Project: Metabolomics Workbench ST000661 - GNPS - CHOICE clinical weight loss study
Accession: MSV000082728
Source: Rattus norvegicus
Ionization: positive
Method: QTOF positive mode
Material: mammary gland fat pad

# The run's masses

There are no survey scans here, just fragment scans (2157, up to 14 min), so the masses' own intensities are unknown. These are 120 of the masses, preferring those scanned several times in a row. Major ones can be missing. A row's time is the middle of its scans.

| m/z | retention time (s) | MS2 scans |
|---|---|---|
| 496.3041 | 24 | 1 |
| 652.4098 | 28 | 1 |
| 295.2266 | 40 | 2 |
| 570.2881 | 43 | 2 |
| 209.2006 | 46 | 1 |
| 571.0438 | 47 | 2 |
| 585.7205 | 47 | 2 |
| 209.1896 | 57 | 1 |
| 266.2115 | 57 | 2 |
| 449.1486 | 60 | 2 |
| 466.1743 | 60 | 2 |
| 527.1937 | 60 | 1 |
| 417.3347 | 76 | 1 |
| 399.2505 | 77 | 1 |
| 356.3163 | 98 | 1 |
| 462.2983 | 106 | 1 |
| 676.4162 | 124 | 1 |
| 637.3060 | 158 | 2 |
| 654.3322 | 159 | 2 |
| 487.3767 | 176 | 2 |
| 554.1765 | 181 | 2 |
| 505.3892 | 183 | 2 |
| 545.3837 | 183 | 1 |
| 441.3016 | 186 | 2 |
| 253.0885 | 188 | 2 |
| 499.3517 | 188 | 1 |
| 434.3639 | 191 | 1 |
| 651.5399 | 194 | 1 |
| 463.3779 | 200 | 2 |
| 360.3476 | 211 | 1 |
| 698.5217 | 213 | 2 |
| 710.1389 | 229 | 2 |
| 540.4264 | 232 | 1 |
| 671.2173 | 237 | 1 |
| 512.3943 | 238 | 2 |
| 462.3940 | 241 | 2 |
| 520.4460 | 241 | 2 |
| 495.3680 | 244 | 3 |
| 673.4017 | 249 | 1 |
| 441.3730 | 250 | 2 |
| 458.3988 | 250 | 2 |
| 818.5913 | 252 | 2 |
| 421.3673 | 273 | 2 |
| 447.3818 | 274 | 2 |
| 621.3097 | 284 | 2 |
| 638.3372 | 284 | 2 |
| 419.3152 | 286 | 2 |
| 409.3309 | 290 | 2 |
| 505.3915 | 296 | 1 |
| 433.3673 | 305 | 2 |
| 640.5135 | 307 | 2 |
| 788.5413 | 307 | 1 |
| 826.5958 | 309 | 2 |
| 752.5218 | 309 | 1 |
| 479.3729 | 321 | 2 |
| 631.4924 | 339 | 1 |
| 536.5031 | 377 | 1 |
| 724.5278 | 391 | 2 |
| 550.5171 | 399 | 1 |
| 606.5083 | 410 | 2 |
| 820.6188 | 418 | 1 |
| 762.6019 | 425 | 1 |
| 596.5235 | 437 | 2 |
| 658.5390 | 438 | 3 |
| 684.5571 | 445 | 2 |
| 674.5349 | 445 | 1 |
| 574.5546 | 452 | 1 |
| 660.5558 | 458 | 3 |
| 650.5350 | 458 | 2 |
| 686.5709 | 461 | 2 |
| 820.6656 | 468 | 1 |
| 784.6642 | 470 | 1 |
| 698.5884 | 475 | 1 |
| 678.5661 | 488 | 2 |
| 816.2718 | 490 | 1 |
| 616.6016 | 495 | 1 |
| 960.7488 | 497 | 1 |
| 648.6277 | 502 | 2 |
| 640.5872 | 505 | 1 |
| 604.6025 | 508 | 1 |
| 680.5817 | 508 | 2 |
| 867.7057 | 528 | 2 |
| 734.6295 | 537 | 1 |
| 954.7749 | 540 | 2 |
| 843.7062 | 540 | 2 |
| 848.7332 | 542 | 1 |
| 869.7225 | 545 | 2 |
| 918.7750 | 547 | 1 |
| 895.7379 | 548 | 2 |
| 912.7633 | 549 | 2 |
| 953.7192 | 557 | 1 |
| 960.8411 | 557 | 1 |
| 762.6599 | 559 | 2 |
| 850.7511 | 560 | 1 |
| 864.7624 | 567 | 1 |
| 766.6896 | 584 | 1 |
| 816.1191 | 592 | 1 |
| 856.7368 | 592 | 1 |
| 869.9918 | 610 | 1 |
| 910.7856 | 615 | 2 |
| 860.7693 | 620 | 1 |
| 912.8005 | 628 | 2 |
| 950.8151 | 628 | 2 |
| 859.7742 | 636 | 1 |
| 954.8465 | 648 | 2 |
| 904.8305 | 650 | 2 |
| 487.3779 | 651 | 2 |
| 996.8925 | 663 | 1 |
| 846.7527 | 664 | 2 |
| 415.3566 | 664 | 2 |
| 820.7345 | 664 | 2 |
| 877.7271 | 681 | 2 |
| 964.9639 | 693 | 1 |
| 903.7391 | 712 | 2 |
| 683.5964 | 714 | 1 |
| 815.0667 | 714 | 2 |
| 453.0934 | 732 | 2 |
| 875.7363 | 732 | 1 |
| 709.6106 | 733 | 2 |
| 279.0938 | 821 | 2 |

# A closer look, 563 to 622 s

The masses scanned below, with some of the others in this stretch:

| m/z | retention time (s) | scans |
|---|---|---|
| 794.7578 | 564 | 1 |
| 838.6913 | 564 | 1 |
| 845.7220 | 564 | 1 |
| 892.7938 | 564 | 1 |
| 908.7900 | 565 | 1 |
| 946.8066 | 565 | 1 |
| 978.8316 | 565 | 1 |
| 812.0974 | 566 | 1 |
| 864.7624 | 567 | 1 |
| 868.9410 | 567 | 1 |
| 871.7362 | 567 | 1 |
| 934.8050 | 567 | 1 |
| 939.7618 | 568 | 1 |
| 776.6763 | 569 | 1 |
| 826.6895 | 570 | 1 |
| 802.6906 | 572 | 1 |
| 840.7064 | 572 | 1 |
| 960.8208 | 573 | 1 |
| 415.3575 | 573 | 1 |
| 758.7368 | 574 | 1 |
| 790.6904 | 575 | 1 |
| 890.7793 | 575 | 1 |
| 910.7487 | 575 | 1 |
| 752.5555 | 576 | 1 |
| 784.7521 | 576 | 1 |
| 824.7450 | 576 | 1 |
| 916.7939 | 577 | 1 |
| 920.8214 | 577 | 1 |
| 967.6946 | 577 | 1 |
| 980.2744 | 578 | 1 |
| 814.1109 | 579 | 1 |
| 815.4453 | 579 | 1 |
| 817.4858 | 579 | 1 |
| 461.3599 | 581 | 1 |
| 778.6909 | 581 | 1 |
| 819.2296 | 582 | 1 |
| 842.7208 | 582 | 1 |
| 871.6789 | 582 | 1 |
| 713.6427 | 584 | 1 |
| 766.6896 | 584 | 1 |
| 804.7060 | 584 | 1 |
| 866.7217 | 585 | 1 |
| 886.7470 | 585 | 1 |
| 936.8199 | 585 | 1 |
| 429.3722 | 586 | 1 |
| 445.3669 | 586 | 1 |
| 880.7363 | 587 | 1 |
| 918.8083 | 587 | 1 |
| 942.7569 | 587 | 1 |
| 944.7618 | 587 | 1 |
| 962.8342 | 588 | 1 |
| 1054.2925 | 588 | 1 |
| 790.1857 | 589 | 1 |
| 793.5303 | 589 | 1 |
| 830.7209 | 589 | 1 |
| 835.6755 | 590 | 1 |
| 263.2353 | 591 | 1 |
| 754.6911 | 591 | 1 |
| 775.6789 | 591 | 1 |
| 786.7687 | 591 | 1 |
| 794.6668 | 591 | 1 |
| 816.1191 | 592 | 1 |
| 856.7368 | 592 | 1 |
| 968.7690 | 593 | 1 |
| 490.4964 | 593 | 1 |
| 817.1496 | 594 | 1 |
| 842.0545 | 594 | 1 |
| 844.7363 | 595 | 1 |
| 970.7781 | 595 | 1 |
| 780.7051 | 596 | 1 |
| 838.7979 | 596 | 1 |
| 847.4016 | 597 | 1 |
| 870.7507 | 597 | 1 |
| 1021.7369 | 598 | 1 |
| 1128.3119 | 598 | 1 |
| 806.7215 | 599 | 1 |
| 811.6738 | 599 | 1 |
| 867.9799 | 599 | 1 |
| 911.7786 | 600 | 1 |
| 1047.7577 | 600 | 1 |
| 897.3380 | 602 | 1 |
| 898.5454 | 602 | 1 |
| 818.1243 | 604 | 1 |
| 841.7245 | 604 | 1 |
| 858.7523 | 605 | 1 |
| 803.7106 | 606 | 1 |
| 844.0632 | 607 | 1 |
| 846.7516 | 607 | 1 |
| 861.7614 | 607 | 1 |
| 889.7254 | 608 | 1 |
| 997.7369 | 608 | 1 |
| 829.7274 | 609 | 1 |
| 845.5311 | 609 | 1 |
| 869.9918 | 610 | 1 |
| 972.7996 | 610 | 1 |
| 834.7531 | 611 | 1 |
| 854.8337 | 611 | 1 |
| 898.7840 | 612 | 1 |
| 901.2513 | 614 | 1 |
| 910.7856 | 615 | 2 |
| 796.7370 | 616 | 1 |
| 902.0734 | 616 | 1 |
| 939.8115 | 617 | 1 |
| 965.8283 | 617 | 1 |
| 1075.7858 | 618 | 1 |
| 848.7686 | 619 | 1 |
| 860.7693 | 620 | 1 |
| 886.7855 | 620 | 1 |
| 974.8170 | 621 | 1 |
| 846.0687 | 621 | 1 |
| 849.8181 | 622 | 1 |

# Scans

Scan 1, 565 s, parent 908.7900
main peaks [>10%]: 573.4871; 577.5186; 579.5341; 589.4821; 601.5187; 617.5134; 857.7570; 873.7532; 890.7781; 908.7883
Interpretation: Ion C55H106NO8+, likely [M+NH4]+ of C55H102O8; structure open.

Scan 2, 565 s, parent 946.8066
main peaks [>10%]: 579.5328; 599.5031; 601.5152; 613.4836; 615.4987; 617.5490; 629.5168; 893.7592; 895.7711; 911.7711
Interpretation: Ion C58H108NO8+, likely [M+NH4]+ of C58H104O8; structure open.
Fragment ions:
- 579.5328 = C37H71O4+
- 599.5031 = C39H67O4+
- 615.4987 = C39H67O5+
- 617.5490 = C40H73O4+
- 629.5168 = C40H69O5+
- 893.7592 = C58H101O6+
- 911.7711 = C58H103O7+

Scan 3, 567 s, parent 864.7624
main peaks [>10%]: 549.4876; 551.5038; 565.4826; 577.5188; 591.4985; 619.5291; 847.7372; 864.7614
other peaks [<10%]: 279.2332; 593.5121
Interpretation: Tentative composition C53H102NO7+.
Fragment ions:
- 549.4876 = C35H65O4+
- 551.5038 = C35H67O4+
- 565.4826 = C35H65O5+
- 577.5188 = C37H69O4+
- 591.4985 = C37H67O5+
- 593.5121 = C37H69O5+
- 619.5291 = C39H71O5+
- 847.7372 = C53H99O7+
- 864.7614 = precursor

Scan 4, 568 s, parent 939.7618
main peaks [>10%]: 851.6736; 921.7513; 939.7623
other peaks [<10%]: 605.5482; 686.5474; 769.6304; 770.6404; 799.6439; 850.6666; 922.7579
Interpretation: Tentative composition C57H104NaO8+.
Fragment ions:
- 851.6736 = C52H92NaO7+
- 921.7513 = C57H102NaO7+
- 922.7579 = C57H103NaO7+•
- 939.7623 = precursor

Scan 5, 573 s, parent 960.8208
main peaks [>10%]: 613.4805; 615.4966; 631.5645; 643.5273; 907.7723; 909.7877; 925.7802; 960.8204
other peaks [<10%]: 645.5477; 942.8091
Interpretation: Tentative composition C59H110NO8+.
Fragment ions:
- 615.4966 = C39H67O5+
- 631.5645 = C41H75O4+
- 643.5273 = C41H71O5+
- 645.5477 = C41H73O5+
- 907.7723 = C59H103O6+
- 942.8091 = C59H108NO7+
- 960.8204 = precursor

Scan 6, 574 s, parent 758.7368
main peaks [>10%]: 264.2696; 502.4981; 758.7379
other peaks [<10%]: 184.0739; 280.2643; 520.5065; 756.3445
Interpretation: Formula candidates: C50H96NO3+, score 0.87. Under C50H96NO3+: fragments: 502.4981 C34H64NO+, 280.2643 C18H34NO+, 264.2696 C18H34N+.

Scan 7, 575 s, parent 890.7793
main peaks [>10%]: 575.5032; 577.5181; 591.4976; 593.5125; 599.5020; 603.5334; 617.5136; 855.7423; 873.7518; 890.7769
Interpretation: Tentative composition C55H104NO7+.
Fragment ions:
- 575.5032 = C37H67O4+
- 577.5181 = C37H69O4+
- 591.4976 = C37H67O5+
- 593.5125 = C37H69O5+
- 603.5334 = C39H71O4+
- 617.5136 = C39H69O5+
- 855.7423 = C55H99O6+
- 873.7518 = C55H101O7+
- 890.7769 = precursor

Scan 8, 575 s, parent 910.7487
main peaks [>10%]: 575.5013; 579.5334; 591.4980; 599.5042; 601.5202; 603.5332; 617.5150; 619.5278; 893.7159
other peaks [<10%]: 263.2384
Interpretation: Tentative composition C57H100NO7+.
Fragment ions:
- 263.2384 = C18H31O+
- 575.5013 = C37H67O4+
- 579.5334 = C37H71O4+
- 591.4980 = C37H67O5+
- 599.5042 = C39H67O4+
- 601.5202 = C39H69O4+
- 603.5332 = C39H71O4+
- 617.5150 = C39H69O5+
- 619.5278 = C39H71O5+

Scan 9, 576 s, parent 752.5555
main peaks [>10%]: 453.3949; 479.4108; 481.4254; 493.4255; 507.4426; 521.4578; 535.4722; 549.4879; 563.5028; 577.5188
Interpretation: Formula candidates: C43H79NO7P+, score 0.39.

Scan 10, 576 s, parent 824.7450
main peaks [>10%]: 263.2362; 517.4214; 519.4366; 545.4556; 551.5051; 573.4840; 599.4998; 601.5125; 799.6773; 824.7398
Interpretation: Tentative composition C52H99NNaO4+. This ion alone may not settle the call.
Fragment ions:
- 517.4214 = C31H58NaO4+
- 519.4366 = C31H60NaO4+
- 573.4840 = C35H66NaO4+
- 599.4998 = C37H68NaO4+
- 824.7398 = precursor

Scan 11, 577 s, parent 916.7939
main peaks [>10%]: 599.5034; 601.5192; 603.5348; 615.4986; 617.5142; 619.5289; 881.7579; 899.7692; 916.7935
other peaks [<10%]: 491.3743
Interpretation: Ion C57H106NO7+, likely [M+NH4]+ of C57H102O7; structure open. Class: Glycerolipids.
Fragment ions:
- 599.5034 = C39H67O4+
- 601.5192 = C39H69O4+
- 603.5348 = C39H71O4+
- 615.4986 = C39H67O5+
- 617.5142 = C39H69O5+
- 619.5289 = C39H71O5+
- 881.7579 = C57H101O6+
- 899.7692 = C57H103O7+
- 916.7935 = precursor

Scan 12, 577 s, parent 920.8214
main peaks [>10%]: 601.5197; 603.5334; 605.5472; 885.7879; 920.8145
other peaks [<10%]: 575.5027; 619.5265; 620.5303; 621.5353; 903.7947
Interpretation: Tentative composition C57H110NO7+.
Fragment ions:
- 603.5334 = C39H71O4+
- 605.5472 = C39H73O4+
- 619.5265 = C39H71O5+
- 885.7879 = C57H105O6+

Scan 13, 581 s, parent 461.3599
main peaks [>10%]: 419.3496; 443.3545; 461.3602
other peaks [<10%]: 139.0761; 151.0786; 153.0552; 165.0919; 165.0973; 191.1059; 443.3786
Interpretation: Tentative composition C29H49O4+. The call may need more than this one scan.
Fragment ions:
- 139.0761 = C8H11O2+
- 153.0552 = C8H9O3+
- 165.0919 = C10H13O2+
- 191.1059 = C12H15O2+
- 443.3545 = C29H47O3+
- 461.3602 = precursor

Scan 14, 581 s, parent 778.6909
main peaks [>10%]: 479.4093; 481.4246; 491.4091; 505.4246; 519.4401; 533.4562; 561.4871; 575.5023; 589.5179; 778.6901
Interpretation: Lipid: TG 45:2 (C48H88O6, [M+NH4]+). Only the total of carbons and double bonds is known.
Fragment ions:
- 479.4093 = C30H55O4+
- 481.4246 = C30H57O4+
- 491.4091 = C31H55O4+
- 505.4246 = C32H57O4+
- 519.4401 = C33H59O4+
- 533.4562 = C34H61O4+
- 561.4871 = C36H65O4+
- 575.5023 = C37H67O4+
- 589.5179 = C38H69O4+
- 778.6901 = precursor

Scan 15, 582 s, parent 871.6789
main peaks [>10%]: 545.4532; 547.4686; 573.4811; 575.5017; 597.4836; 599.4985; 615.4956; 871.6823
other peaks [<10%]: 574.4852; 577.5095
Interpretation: Tentative composition C55H92NaO6+.
Fragment ions:
- 545.4532 = C33H62NaO4+
- 547.4686 = C33H64NaO4+
- 597.4836 = C37H66NaO4+
- 599.4985 = C37H68NaO4+
- 871.6823 = precursor

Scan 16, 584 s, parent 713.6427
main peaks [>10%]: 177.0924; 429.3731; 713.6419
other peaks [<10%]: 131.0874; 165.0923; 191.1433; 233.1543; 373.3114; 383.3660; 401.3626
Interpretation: Formula candidates: C47H85O4+, score 0.76. The first would be C47H84O4 as [M+H]+. Under C47H85O4+: peaks explained: 429.3731 C29H49O2+, 401.3626 C24H49O4+, 383.3660 C28H47+, 233.1543 C15H21O2+, 191.1433 C13H19O+, 177.0924 C11H13O2+, 165.0923 C10H13O2+.

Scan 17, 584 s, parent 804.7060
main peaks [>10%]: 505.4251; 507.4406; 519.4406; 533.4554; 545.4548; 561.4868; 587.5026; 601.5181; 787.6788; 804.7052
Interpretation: Level 3: TG 47:3 | C50H90O6 | [M+NH4]+.
Fragment ions:
- 505.4251 = C32H57O4+
- 507.4406 = C32H59O4+
- 519.4406 = C33H59O4+
- 533.4554 = C34H61O4+
- 545.4548 = C35H61O4+
- 561.4868 = C36H65O4+
- 587.5026 = C38H67O4+
- 601.5181 = C39H69O4+
- 787.6788 = C50H91O6+
- 804.7052 = precursor

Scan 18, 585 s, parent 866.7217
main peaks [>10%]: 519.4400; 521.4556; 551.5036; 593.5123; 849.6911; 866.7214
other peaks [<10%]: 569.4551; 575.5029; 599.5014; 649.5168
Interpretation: Lipid: TG 52:7 (C55H92O6, [M+NH4]+).
Fragment ions:
- 519.4400 = C33H59O4+
- 521.4556 = C33H61O4+
- 551.5036 = C35H67O4+
- 569.4551 = C37H61O4+
- 575.5029 = C37H67O4+
- 593.5123 = C37H69O5+
- 599.5014 = C39H67O4+
- 649.5168 = C43H69O4+
- 866.7214 = precursor

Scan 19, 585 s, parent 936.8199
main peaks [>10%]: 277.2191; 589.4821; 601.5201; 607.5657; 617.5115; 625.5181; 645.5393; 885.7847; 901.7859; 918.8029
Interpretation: Tentative composition C57H110NO8+.

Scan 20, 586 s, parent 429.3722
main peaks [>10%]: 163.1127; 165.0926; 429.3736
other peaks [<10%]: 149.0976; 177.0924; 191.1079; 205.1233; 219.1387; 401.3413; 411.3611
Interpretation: Ion formula C29H49O2+; adduct and structure open.

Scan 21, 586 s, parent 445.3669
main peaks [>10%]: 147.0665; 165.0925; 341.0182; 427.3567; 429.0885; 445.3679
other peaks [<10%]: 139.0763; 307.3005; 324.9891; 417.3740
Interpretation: Likely siloxane background ion.

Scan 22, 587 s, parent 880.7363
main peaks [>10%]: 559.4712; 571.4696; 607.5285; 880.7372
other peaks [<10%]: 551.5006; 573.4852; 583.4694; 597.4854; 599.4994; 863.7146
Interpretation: Ion formula C56H98NO6+; adduct and structure open.
Fragment ions:
- 551.5006 = C35H67O4+
- 559.4712 = C36H63O4+
- 571.4696 = C37H63O4+
- 573.4852 = C37H65O4+
- 583.4694 = C38H63O4+
- 597.4854 = C39H65O4+
- 607.5285 = C38H71O5+
- 863.7146 = C56H95O6+
- 880.7372 = precursor

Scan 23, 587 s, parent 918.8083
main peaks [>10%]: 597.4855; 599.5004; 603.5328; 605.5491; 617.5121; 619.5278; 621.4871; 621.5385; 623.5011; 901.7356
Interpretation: Ion formula C57H108NO7+; adduct and structure open.
Fragment ions:
- 603.5328 = C39H71O4+
- 605.5491 = C39H73O4+
- 617.5121 = C39H69O5+
- 619.5278 = C39H71O5+

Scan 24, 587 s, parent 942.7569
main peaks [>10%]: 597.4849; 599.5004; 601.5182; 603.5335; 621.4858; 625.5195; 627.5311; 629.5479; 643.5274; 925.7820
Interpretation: Ion C61H100NO6+, likely [M+NH4]+ of C61H96O6; structure open. A better scan would help confirm this.
Fragment ions:
- 597.4849 = C39H65O4+
- 599.5004 = C39H67O4+
- 601.5182 = C39H69O4+
- 603.5335 = C39H71O4+
- 621.4858 = C41H65O4+
- 625.5195 = C41H69O4+
- 629.5479 = C41H73O4+
- 643.5274 = C41H71O5+

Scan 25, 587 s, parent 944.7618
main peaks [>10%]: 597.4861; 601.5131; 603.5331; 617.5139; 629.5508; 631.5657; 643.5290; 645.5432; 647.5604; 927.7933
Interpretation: Tentative composition C61H102NO6+.
Fragment ions:
- 597.4861 = C39H65O4+
- 603.5331 = C39H71O4+
- 617.5139 = C39H69O5+
- 629.5508 = C41H73O4+
- 631.5657 = C41H75O4+
- 643.5290 = C41H71O5+
- 645.5432 = C41H73O5+
- 647.5604 = C41H75O5+

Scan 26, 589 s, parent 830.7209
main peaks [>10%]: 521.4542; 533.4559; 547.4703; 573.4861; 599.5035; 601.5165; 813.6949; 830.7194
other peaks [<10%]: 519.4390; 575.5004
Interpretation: Level 3: TG 49:4 | C52H92O6 | [M+NH4]+. Only the total of carbons and double bonds is known.
Fragment ions:
- 519.4390 = C33H59O4+
- 521.4542 = C33H61O4+
- 533.4559 = C34H61O4+
- 547.4703 = C35H63O4+
- 573.4861 = C37H65O4+
- 599.5035 = C39H67O4+
- 601.5165 = C39H69O4+
- 813.6949 = C52H93O6+
- 830.7194 = precursor

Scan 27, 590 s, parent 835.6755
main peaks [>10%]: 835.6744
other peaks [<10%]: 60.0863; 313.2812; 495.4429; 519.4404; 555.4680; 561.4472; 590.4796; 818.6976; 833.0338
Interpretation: Comes out with scan 26, and together they fit one molecule, C52H92O6, as [M+NH4]+ there and [M+Na]+ here. That would make the ion C52H92NaO6+.

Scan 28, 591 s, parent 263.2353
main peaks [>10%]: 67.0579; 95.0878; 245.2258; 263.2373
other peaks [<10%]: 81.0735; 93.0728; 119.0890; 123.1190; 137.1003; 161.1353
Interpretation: Tentative composition C18H31O+. A better scan would help confirm this.

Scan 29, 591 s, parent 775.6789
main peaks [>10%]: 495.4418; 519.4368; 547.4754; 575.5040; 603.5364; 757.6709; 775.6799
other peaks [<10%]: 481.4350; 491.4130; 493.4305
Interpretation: Ion C49H91O6+, likely [M+H]+ of C49H90O6; structure open.
Fragment ions:
- 491.4130 = C31H55O4+
- 495.4418 = C31H59O4+
- 547.4754 = C35H63O4+
- 575.5040 = C37H67O4+
- 603.5364 = C39H71O4+
- 757.6709 = C49H89O5+
- 775.6799 = precursor

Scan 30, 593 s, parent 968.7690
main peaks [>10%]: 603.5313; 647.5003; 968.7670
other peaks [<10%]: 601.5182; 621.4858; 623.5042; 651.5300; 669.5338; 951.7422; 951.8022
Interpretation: Level 3: TG 60:12 | C63H98O6 | [M+NH4]+.
Fragment ions:
- 601.5182 = C39H69O4+
- 621.4858 = C41H65O4+
- 623.5042 = C41H67O4+
- 647.5003 = C43H67O4+
- 669.5338 = C42H71NO5+•
- 951.7422 = C63H99O6+
- 968.7670 = precursor

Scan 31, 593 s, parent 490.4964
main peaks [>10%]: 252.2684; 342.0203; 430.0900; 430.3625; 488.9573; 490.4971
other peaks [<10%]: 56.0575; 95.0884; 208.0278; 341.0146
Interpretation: Formula candidates: C33H64NO+, score 0.09.

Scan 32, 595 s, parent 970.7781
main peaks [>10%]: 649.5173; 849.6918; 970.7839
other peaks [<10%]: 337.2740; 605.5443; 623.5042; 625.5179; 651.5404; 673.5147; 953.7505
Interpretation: Ion C63H104NO6+, likely [M+NH4]+ of C63H100O6; structure open.
Fragment ions:
- 337.2740 = C21H37O3+
- 623.5042 = C41H67O4+
- 625.5179 = C41H69O4+
- 649.5173 = C43H69O4+
- 970.7839 = precursor

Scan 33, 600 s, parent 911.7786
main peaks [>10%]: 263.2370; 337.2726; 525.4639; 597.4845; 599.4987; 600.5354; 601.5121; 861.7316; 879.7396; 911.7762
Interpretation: Tentative composition C57H103N2O6+. This ion alone may not settle the call.
Fragment ions:
- 263.2370 = C18H31O+
- 337.2726 = C21H37O3+
- 525.4639 = C31H61N2O4+
- 597.4845 = C34H65N2O6+
- 599.4987 = C34H67N2O6+
- 600.5354 = C39H70NO3+
- 601.5121 = C34H69N2O6+
- 911.7762 = precursor

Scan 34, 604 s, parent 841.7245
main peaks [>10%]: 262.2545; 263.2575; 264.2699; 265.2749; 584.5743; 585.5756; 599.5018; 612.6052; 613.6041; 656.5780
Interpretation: Tentative composition C54H97O6+. A better scan would help confirm this.

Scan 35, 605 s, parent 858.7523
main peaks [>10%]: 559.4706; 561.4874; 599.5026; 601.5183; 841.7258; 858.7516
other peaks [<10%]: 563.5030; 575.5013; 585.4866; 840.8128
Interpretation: [M+NH4]+ of TG 51:4, C54H96O6 (rule-based lipid annotation). Only the total of carbons and double bonds is known.
Fragment ions:
- 559.4706 = C36H63O4+
- 561.4874 = C36H65O4+
- 563.5030 = C36H67O4+
- 575.5013 = C37H67O4+
- 585.4866 = C38H65O4+
- 599.5026 = C39H67O4+
- 601.5183 = C39H69O4+
- 841.7258 = C54H97O6+
- 858.7516 = precursor

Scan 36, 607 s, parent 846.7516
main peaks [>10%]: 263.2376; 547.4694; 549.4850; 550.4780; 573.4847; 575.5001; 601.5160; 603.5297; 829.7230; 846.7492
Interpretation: triacylglycerol; TG 50:3; C53H96O6; [M+NH4]+.
Fragment ions:
- 263.2376 = C18H31O+
- 547.4694 = C35H63O4+
- 549.4850 = C35H65O4+
- 601.5160 = C39H69O4+
- 846.7492 = precursor

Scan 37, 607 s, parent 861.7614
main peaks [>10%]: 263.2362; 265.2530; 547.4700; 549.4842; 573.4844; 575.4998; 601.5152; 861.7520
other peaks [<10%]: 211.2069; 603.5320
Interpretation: Unknown.

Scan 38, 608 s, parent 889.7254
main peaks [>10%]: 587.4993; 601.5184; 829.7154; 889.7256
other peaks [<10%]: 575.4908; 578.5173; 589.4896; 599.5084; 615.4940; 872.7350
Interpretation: Ion formula C56H98NaO6+; adduct and structure open. This ion alone may not settle the call.

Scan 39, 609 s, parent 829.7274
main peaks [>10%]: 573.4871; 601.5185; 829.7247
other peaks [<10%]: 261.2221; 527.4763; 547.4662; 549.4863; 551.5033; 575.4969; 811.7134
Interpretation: Elutes with scan 36, and together they fit one molecule, C53H96O6, as [M+NH4]+ there and [M+H]+ here. That would make the ion C53H97O6+.
Fragment ions:
- 261.2221 = C18H29O+
- 549.4863 = C35H65O4+
- 551.5033 = C35H67O4+
- 573.4871 = C37H65O4+
- 601.5185 = C39H69O4+
- 811.7134 = C53H95O5+
- 829.7247 = precursor

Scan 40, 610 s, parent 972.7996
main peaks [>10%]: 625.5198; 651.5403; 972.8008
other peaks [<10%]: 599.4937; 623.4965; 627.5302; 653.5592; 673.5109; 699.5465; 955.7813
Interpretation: Ion formula C63H106NO6+; adduct and structure open. Class: Glycerolipids. A better scan would help confirm this.
Fragment ions:
- 599.4937 = C38H65NO4+•
- 625.5198 = C41H69O4+
- 673.5109 = C44H67NO4+•
- 699.5465 = C43H73NO6+•
- 955.7813 = C63H103O6+
- 972.8008 = precursor

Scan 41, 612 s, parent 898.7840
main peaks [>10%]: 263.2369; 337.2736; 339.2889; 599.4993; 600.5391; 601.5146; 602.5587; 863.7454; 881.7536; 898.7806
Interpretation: Ion formula C57H104NO6+; adduct and structure open.

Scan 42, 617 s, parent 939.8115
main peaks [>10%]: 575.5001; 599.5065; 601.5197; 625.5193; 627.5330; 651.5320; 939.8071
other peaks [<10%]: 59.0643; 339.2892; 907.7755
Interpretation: Ion formula C59H107N2O6+; adduct and structure open. This ion alone may not settle the call.
Fragment ions:
- 339.2892 = C21H39O3+
- 575.5001 = C32H67N2O6+
- 599.5065 = C39H67O4+
- 939.8071 = precursor

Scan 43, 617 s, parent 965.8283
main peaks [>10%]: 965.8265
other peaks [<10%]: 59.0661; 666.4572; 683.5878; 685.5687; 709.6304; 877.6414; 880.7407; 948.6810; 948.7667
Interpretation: Ion formula C61H109N2O6+; adduct and structure open. This ion alone may not settle the call.

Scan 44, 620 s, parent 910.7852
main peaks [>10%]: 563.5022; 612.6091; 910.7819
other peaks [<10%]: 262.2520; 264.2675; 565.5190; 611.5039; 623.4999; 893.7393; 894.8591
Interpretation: Ion formula C58H104NO6+; adduct and structure open.
Fragment ions:
- 262.2520 = C18H32N+
- 264.2675 = C18H34N+
- 563.5022 = C36H67O4+
- 565.5190 = C36H69O4+
- 611.5039 = C40H67O4+
- 612.6091 = C42H78NO+
- 910.7819 = precursor

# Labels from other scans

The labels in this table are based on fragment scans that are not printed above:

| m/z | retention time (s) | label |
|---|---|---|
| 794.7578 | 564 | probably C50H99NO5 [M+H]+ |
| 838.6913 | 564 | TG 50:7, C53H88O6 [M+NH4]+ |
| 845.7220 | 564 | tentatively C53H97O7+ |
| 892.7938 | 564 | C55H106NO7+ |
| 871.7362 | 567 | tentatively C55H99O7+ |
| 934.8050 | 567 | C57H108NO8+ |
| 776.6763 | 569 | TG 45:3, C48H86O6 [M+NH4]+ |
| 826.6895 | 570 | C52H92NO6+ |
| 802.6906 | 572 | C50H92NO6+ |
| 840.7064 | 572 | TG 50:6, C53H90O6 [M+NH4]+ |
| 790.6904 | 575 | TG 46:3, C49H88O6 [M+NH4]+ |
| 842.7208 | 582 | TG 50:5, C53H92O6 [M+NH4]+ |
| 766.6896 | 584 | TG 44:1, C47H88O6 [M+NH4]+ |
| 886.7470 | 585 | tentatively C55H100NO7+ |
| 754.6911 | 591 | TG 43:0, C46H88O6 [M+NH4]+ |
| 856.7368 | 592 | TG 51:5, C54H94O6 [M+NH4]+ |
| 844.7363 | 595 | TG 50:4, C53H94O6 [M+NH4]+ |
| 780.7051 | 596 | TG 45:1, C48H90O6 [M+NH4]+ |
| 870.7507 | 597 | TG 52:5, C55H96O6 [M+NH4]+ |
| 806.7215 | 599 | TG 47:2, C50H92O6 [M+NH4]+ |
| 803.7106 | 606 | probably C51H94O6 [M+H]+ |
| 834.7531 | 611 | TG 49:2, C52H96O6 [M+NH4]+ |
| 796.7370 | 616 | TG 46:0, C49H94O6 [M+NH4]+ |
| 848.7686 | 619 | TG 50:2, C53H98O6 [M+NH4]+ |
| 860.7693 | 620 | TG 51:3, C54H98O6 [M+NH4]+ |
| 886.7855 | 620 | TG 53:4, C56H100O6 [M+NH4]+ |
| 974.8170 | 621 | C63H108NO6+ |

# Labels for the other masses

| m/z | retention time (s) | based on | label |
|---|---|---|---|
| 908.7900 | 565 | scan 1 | probably C55H102O8 [M+NH4]+ |
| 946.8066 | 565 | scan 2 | probably C58H104O8 [M+NH4]+ |
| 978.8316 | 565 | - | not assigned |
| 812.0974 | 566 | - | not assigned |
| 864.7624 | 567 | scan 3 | tentatively C53H102NO7+ |
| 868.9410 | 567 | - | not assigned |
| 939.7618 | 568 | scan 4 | tentatively C57H104NaO8+ |
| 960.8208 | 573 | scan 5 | tentatively C59H110NO8+ |
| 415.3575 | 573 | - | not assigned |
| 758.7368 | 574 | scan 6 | not assigned |
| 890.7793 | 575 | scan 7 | tentatively C55H104NO7+ |
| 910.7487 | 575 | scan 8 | tentatively C57H100NO7+ |
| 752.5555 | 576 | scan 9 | not assigned |
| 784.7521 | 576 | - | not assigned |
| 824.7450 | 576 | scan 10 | tentatively C52H99NNaO4+ |
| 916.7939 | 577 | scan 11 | probably C57H102O7 [M+NH4]+ |
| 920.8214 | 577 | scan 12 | tentatively C57H110NO7+ |
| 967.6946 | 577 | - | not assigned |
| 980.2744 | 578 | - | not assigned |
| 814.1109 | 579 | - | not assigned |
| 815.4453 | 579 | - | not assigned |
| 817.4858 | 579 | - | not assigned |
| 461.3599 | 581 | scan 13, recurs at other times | tentatively C29H49O4+ (perhaps background, or a peak's tail) |
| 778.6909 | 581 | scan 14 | TG 45:2, C48H88O6 [M+NH4]+ |
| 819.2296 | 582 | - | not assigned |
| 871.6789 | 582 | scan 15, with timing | probably [M+Na]+ of the molecule that gives 866.7217 (TG 52:7) |
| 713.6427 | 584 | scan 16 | not assigned |
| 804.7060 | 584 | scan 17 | TG 47:3, C50H90O6 [M+NH4]+ |
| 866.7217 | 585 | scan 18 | TG 52:7, C55H92O6 [M+NH4]+ |
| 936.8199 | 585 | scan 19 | tentatively C57H110NO8+ |
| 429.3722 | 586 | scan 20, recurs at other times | probably C29H49O2+ (perhaps background, or a peak's tail) |
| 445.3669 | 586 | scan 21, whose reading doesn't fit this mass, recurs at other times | not assigned (perhaps background, or a peak's tail) |
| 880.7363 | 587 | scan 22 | C56H98NO6+ |
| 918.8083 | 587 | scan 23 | C57H108NO7+ |
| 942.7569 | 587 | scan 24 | probably C61H96O6 [M+NH4]+ |
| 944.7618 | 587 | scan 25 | tentatively C61H102NO6+ |
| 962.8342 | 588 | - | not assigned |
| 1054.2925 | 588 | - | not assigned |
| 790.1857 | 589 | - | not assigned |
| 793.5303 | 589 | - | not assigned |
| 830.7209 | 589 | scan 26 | TG 49:4, C52H92O6 [M+NH4]+ |
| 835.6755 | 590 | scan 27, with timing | probably [M+Na]+ of the molecule that gives 830.7209 (TG 49:4) |
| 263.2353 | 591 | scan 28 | tentatively C18H31O+ |
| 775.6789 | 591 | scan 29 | probably C49H90O6 [M+H]+ |
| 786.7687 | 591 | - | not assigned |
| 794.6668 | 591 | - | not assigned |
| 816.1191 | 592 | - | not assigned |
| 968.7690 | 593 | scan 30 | TG 60:12, C63H98O6 [M+NH4]+ |
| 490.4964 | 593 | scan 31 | not assigned |
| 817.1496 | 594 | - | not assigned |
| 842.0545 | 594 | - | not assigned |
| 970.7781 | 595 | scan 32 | probably C63H100O6 [M+NH4]+ |
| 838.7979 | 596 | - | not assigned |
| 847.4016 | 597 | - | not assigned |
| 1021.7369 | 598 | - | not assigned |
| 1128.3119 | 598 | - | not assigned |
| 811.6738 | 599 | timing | probably [M+Na]+ of the molecule that gives 806.7215 (TG 47:2) |
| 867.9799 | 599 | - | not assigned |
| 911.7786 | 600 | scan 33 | tentatively C57H103N2O6+ |
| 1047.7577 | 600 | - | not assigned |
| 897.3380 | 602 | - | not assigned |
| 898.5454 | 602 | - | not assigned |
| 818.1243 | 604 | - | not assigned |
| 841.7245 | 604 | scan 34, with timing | probably [M+H]+ of the molecule that gives 858.7523 (TG 51:4) |
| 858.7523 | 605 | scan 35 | TG 51:4, C54H96O6 [M+NH4]+ |
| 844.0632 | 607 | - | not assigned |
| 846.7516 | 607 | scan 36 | TG 50:3, C53H96O6 [M+NH4]+ |
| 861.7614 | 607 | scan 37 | not assigned |
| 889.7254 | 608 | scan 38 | probably C56H98NaO6+ |
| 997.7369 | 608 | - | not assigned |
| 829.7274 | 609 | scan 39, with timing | probably [M+H]+ of the molecule that gives 846.7516 (TG 50:3) |
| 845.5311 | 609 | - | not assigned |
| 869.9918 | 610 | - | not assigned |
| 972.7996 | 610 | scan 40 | probably C63H106NO6+ |
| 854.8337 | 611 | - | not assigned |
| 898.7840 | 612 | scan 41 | probably C57H104NO6+ |
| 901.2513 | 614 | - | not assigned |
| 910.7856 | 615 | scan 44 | C58H104NO6+ |
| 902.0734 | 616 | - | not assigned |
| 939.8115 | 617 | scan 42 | probably C59H107N2O6+ |
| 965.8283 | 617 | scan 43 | probably C61H109N2O6+ |
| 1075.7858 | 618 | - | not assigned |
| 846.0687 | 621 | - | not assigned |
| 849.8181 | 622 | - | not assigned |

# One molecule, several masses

- At 585 s, 2 masses probably come from one molecule, TG 52:7 (C55H92O6): 866.7217 [M+NH4]+ and 871.6789 [M+Na]+.
- At 589 s, 2 masses probably come from one molecule, TG 49:4 (C52H92O6): 830.7209 [M+NH4]+ and 835.6755 [M+Na]+.
- At 599 s, 2 masses probably come from one molecule, TG 47:2 (C50H92O6): 806.7215 [M+NH4]+ and 811.6738 [M+Na]+.
- At 605 s, 2 masses probably come from one molecule, TG 51:4 (C54H96O6): 858.7523 [M+NH4]+ and 841.7245 [M+H]+.
- At 607 s, 2 masses probably come from one molecule, TG 50:3 (C53H96O6): 846.7516 [M+NH4]+ and 829.7274 [M+H]+.